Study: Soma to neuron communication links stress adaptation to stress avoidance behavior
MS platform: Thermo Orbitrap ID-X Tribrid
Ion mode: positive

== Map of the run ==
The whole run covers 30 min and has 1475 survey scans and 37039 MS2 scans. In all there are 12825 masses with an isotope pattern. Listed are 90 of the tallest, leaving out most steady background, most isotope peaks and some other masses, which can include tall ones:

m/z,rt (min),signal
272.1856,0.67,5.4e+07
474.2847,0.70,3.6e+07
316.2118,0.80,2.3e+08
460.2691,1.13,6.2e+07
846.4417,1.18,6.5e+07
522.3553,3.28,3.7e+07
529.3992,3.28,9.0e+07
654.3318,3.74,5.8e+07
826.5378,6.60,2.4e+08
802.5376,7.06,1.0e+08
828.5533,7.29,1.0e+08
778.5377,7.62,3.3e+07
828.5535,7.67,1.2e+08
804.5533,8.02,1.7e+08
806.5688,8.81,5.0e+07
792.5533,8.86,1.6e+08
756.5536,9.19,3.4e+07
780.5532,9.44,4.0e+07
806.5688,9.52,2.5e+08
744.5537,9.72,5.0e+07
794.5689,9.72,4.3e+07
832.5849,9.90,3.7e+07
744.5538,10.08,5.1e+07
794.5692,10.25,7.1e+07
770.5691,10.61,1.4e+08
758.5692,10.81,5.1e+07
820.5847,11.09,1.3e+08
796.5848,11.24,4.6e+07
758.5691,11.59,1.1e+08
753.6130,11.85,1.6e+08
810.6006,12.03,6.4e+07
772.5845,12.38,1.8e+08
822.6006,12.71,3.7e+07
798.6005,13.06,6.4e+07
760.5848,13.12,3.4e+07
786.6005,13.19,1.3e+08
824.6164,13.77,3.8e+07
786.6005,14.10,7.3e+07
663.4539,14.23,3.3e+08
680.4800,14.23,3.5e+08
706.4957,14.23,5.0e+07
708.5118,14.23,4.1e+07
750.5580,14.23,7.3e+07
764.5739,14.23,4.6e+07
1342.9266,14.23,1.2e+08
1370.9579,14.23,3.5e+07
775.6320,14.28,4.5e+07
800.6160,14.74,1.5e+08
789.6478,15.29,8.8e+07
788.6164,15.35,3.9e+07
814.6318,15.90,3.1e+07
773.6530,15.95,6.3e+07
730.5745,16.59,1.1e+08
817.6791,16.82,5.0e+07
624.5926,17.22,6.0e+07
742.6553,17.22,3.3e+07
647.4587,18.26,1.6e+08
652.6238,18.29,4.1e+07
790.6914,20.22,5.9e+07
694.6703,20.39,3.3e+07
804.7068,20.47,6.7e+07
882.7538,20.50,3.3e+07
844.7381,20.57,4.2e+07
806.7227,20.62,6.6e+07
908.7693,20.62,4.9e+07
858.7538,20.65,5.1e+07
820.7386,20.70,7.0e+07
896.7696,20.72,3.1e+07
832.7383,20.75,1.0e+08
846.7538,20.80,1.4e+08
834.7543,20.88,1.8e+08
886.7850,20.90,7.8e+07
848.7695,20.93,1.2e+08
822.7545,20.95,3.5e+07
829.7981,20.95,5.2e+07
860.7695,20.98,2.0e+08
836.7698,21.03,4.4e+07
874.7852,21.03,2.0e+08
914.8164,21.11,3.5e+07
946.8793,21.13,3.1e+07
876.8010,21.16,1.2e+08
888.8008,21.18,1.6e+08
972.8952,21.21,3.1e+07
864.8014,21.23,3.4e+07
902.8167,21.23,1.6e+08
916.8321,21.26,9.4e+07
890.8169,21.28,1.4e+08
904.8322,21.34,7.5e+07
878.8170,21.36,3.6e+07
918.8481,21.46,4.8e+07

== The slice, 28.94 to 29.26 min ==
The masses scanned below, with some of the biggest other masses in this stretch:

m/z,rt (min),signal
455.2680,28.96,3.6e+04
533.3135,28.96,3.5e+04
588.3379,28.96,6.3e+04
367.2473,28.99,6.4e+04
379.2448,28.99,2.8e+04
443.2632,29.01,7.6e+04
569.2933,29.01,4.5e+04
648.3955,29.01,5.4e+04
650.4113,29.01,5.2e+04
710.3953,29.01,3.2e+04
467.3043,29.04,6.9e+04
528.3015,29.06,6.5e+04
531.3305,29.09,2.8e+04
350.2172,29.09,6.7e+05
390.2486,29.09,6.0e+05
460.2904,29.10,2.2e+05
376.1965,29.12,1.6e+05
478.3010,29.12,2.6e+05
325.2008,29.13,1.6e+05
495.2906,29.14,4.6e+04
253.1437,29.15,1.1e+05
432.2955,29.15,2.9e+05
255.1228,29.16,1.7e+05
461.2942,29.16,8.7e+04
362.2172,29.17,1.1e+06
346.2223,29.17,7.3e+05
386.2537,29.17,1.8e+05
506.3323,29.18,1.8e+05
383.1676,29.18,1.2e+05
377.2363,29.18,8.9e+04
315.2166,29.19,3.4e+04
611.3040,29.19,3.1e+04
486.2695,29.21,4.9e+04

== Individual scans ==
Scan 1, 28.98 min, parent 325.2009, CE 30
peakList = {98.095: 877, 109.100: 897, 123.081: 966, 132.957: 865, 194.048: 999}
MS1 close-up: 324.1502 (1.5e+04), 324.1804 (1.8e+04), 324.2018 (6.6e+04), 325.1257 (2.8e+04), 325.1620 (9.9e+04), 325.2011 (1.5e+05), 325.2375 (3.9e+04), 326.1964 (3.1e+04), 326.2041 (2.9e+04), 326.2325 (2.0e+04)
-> Best ion formula, uncertain: C18H29O5+. This scan alone may not settle the call. The spectrum may be mixed.

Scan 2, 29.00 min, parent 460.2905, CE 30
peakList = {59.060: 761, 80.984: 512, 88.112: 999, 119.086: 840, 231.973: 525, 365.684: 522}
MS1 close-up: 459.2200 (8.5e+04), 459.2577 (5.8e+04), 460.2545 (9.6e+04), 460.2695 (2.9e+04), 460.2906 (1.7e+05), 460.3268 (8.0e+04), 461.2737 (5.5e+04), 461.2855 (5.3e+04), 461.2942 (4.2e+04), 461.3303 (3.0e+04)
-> Best ion formula, uncertain: C23H42NO8+. This scan alone may not settle the call. Much of the strong signal is not assigned to this ion. The spectrum may be mixed.

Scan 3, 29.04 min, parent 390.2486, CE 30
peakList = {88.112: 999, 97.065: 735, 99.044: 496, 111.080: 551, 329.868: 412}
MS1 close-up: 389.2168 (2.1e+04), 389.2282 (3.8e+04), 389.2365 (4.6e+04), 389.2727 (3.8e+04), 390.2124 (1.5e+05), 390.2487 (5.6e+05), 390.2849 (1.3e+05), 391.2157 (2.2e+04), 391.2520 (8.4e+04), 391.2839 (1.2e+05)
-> Best ion formula, uncertain: C19H36NO7+. This scan alone may not settle the call.
Annotated peaks: 88.112 = C5H14N+; 97.065 = C6H9O+; 99.044 = C5H7O2+; 111.080 = C7H11O+

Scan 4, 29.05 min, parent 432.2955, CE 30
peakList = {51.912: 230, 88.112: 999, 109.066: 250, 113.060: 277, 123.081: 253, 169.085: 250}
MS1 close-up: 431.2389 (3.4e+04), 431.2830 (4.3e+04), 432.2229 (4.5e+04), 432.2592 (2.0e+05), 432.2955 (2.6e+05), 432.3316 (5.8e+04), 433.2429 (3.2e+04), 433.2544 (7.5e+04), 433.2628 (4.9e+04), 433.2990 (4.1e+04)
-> Formula candidates: C22H42NO7+ 0.55. If C22H42NO7+: assigned product ions: 169.085 C9H13O3+, 123.081 C8H11O+, 113.060 C6H9O2+, 109.066 C7H9O+, 88.112 C5H14N+. The spectrum may be mixed.

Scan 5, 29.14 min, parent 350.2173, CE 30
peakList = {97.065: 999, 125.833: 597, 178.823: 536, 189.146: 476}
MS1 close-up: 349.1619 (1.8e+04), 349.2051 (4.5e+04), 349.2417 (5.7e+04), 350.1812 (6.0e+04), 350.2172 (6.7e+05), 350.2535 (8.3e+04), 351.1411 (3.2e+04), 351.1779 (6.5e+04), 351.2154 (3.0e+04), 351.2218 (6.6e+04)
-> Best ion formula, uncertain: C16H32NO7+. This scan alone may not settle the call. Much of the strong signal is not assigned to this ion.

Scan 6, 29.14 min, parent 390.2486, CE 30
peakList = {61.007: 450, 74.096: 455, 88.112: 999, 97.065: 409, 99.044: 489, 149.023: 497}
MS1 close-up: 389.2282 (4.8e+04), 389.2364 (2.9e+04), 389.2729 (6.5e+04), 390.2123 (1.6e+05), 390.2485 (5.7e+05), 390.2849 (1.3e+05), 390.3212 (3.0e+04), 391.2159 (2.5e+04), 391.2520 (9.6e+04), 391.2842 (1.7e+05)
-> Best ion formula, uncertain: C19H36NO7+.
Annotated peaks: 74.096 = C4H12N+; 88.112 = C5H14N+; 97.065 = C6H9O+; 99.044 = C5H7O2+; 149.023 = C8H5O3+

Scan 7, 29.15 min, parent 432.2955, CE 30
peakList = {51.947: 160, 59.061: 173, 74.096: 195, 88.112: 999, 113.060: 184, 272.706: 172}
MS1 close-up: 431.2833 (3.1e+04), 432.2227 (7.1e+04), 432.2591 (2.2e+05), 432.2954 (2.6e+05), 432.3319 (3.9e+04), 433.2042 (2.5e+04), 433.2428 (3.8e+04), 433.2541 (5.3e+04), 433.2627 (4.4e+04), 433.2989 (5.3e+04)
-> Fragments with one fitting formula: 88.112 C5H14N+, 74.096 C4H12N+, 59.061 C2H7N2+. The spectrum may be mixed.

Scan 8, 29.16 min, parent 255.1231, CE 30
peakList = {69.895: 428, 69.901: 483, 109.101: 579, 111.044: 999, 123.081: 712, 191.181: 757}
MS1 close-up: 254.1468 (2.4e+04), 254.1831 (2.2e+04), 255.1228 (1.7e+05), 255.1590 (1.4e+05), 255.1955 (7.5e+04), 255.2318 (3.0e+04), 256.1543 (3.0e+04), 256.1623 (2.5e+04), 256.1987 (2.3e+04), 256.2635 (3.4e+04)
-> Best ion formula, uncertain: C13H19O5+. This scan alone may not settle the call. The spectrum may be mixed.
Annotated peaks: 109.101 = C8H13+ (C5H6O5 lost); 111.044 = C6H7O2+ (C7H12O3 lost); 123.081 = C8H11O+ (C5H8O4 lost)

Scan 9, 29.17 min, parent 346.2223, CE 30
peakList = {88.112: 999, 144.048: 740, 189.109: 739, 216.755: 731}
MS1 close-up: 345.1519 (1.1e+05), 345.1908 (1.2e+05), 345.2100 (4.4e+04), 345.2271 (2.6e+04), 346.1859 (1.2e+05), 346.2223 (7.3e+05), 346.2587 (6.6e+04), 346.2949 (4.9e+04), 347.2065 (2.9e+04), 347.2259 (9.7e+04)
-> Best ion formula, uncertain: C17H32NO6+. This scan alone may not settle the call. Much of the strong signal is not assigned to this ion.

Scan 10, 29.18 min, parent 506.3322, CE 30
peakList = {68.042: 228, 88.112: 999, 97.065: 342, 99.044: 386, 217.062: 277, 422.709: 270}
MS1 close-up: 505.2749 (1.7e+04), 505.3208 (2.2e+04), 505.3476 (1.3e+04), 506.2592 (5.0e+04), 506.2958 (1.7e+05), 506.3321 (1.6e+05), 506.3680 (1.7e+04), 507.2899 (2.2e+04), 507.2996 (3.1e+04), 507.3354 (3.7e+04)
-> Fragments with one fitting formula: 99.044 C5H7O2+, 97.065 C6H9O+, 88.112 C5H14N+. The spectrum may be mixed.

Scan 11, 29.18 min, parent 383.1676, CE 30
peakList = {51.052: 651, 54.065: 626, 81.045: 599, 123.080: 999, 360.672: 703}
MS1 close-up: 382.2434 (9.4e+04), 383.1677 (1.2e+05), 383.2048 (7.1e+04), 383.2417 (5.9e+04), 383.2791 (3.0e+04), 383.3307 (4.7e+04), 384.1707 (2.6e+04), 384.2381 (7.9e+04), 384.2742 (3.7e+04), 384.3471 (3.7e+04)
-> Best ion formula, uncertain: C17H28NaO8+. Another ion of the same compound would help confirm this. The spectrum may be mixed.

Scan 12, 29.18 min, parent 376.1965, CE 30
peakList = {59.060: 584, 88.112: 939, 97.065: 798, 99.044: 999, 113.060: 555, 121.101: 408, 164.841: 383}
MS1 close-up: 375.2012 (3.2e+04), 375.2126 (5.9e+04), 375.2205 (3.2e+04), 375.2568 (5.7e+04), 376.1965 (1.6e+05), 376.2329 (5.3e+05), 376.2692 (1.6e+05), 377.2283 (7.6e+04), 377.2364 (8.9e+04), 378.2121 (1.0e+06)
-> Best ion formula, uncertain: C17H30NO8+. The spectrum may be mixed.
Annotated peaks: 97.065 = C6H9O+; 99.044 = C5H7O2+; 113.060 = C6H9O2+; 121.101 = C9H13+

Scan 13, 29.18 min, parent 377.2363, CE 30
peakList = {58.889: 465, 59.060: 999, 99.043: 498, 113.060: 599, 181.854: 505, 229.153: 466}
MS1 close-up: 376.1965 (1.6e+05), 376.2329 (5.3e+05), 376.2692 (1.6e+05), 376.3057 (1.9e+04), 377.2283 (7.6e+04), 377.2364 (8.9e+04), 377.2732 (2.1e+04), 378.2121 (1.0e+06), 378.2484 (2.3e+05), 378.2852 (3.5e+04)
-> Best ion formula, uncertain: C18H34NO7+. The selected precursor is its M+1 isotope peak. The spectrum may be mixed.

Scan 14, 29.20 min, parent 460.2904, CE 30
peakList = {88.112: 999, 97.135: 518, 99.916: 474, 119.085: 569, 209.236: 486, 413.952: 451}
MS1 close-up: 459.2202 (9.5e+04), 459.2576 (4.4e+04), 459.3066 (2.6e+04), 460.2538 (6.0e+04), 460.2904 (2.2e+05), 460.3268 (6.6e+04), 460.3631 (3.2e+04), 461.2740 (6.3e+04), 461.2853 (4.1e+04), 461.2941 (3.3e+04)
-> Best ion formula, uncertain: C23H42NO8+. This scan alone may not settle the call. Much of the strong signal is not assigned to this ion.

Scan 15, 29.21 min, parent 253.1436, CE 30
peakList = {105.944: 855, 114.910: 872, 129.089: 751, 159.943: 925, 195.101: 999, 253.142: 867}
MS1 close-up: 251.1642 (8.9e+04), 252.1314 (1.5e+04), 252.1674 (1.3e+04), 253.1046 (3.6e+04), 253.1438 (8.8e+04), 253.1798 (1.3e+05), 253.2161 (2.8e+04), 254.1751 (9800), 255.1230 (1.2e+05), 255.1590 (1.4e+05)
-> Best ion formula, uncertain: C14H21O4+. May be an in-source fragment. Much of the strong signal is not assigned to this ion. The spectrum may be mixed.

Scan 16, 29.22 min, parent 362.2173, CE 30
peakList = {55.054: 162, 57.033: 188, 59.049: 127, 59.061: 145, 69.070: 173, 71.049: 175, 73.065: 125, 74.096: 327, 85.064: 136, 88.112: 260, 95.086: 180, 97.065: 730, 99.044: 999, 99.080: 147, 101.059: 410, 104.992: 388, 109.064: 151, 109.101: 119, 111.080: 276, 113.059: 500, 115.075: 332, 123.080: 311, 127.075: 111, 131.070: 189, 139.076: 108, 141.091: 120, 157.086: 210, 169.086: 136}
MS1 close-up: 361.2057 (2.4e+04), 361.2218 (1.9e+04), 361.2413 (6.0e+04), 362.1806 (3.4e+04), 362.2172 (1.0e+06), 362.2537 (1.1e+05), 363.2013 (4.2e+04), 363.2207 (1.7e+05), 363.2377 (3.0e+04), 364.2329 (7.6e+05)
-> Best ion formula, uncertain: C17H32NO7+.
Possible structures for C17H28O7 [M+NH4]+ (probability): Monic acid A, CC(=CC(=O)O)CC1OCC(CC2OC2C(C)C(C)O)C(O)C1O: 19%; other: 81%
Annotated peaks: 55.054 = C4H7+; 57.033 = C3H5O+; 59.049 = C3H7O+; 69.070 = C5H9+; 71.049 = C4H7O+; 73.065 = C4H9O+; 74.096 = C4H12N+; 85.064 = C5H9O+; 88.112 = C5H14N+; 95.086 = C7H11+; 97.065 = C6H9O+; 99.044 = C5H7O2+; 99.080 = C6H11O+; 101.059 = C5H9O2+; 109.064 = C7H9O+; 109.101 = C8H13+; 111.080 = C7H11O+; 113.059 = C6H9O2+; 115.075 = C6H11O2+; 123.080 = C8H11O+; 127.075 = C7H11O2+; 131.070 = C6H11O3+; 139.076 = C8H11O2+; 141.091 = C8H13O2+; 157.086 = C8H13O3+; 169.086 = C9H13O3+ (C8H19NO4 lost)

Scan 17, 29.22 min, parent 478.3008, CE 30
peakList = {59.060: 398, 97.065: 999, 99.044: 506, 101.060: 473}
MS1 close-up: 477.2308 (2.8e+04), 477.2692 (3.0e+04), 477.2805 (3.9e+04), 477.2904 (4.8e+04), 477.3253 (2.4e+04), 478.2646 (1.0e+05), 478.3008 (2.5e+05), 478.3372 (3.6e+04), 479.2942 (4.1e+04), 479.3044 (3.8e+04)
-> Best ion formula, uncertain: C23H44NO9+. Another ion of the same compound would help confirm this.
Annotated peaks: 97.065 = C6H9O+; 99.044 = C5H7O2+; 101.060 = C5H9O2+

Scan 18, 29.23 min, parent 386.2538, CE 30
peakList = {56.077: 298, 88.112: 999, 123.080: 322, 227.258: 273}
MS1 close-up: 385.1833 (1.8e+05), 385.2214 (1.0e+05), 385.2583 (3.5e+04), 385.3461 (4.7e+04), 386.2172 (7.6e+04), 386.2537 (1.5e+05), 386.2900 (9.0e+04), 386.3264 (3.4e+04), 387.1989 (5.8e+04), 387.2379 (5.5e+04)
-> Best ion formula, uncertain: C20H36NO6+. The spectrum may be mixed.
Annotated peaks: 88.112 = C5H14N+; 123.080 = C8H11O+

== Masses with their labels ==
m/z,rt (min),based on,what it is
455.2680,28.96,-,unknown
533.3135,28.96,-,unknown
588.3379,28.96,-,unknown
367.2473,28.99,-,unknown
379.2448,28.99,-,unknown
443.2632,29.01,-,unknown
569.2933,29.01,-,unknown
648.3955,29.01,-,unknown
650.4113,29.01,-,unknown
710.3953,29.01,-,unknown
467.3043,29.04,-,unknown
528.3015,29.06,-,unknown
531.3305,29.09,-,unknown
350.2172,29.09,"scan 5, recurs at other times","tentatively C16H32NO7+ (the spectrum may be mixed) (perhaps background, or a peak's tail)"
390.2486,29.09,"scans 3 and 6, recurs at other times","tentatively C19H36NO7+ (perhaps background, or a peak's tail)"
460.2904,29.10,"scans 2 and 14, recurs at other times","tentatively C23H42NO8+ (the spectrum may be mixed) (perhaps background, or a peak's tail)"
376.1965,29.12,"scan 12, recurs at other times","tentatively C17H30NO8+ (the spectrum may be mixed) (perhaps background, or a peak's tail)"
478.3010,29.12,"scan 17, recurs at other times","tentatively C23H44NO9+ (perhaps background, or a peak's tail)"
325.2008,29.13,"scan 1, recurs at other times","tentatively C18H29O5+ (the spectrum may be mixed) (perhaps background, or a peak's tail)"
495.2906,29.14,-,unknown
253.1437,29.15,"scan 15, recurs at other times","tentatively C14H21O4+ (the spectrum may be mixed) (perhaps background, or a peak's tail)"
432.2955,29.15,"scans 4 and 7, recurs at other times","unknown (perhaps background, or a peak's tail)"
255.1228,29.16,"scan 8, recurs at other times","tentatively C13H19O5+ (the spectrum may be mixed) (perhaps background, or a peak's tail)"
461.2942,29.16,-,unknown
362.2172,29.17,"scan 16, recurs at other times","tentatively C17H32NO7+ (perhaps background, or a peak's tail)"
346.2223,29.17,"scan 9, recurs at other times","tentatively C17H32NO6+ (the spectrum may be mixed) (perhaps background, or a peak's tail)"
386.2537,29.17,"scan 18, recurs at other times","tentatively C20H36NO6+ (the spectrum may be mixed) (perhaps background, or a peak's tail)"
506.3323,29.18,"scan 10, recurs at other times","unknown (perhaps background, or a peak's tail)"
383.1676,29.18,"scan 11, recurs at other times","tentatively C17H28NaO8+ (the spectrum may be mixed) (perhaps background, or a peak's tail)"
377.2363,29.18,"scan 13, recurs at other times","perhaps an isotope peak of C18H34NO7+ (perhaps background, or a peak's tail)"
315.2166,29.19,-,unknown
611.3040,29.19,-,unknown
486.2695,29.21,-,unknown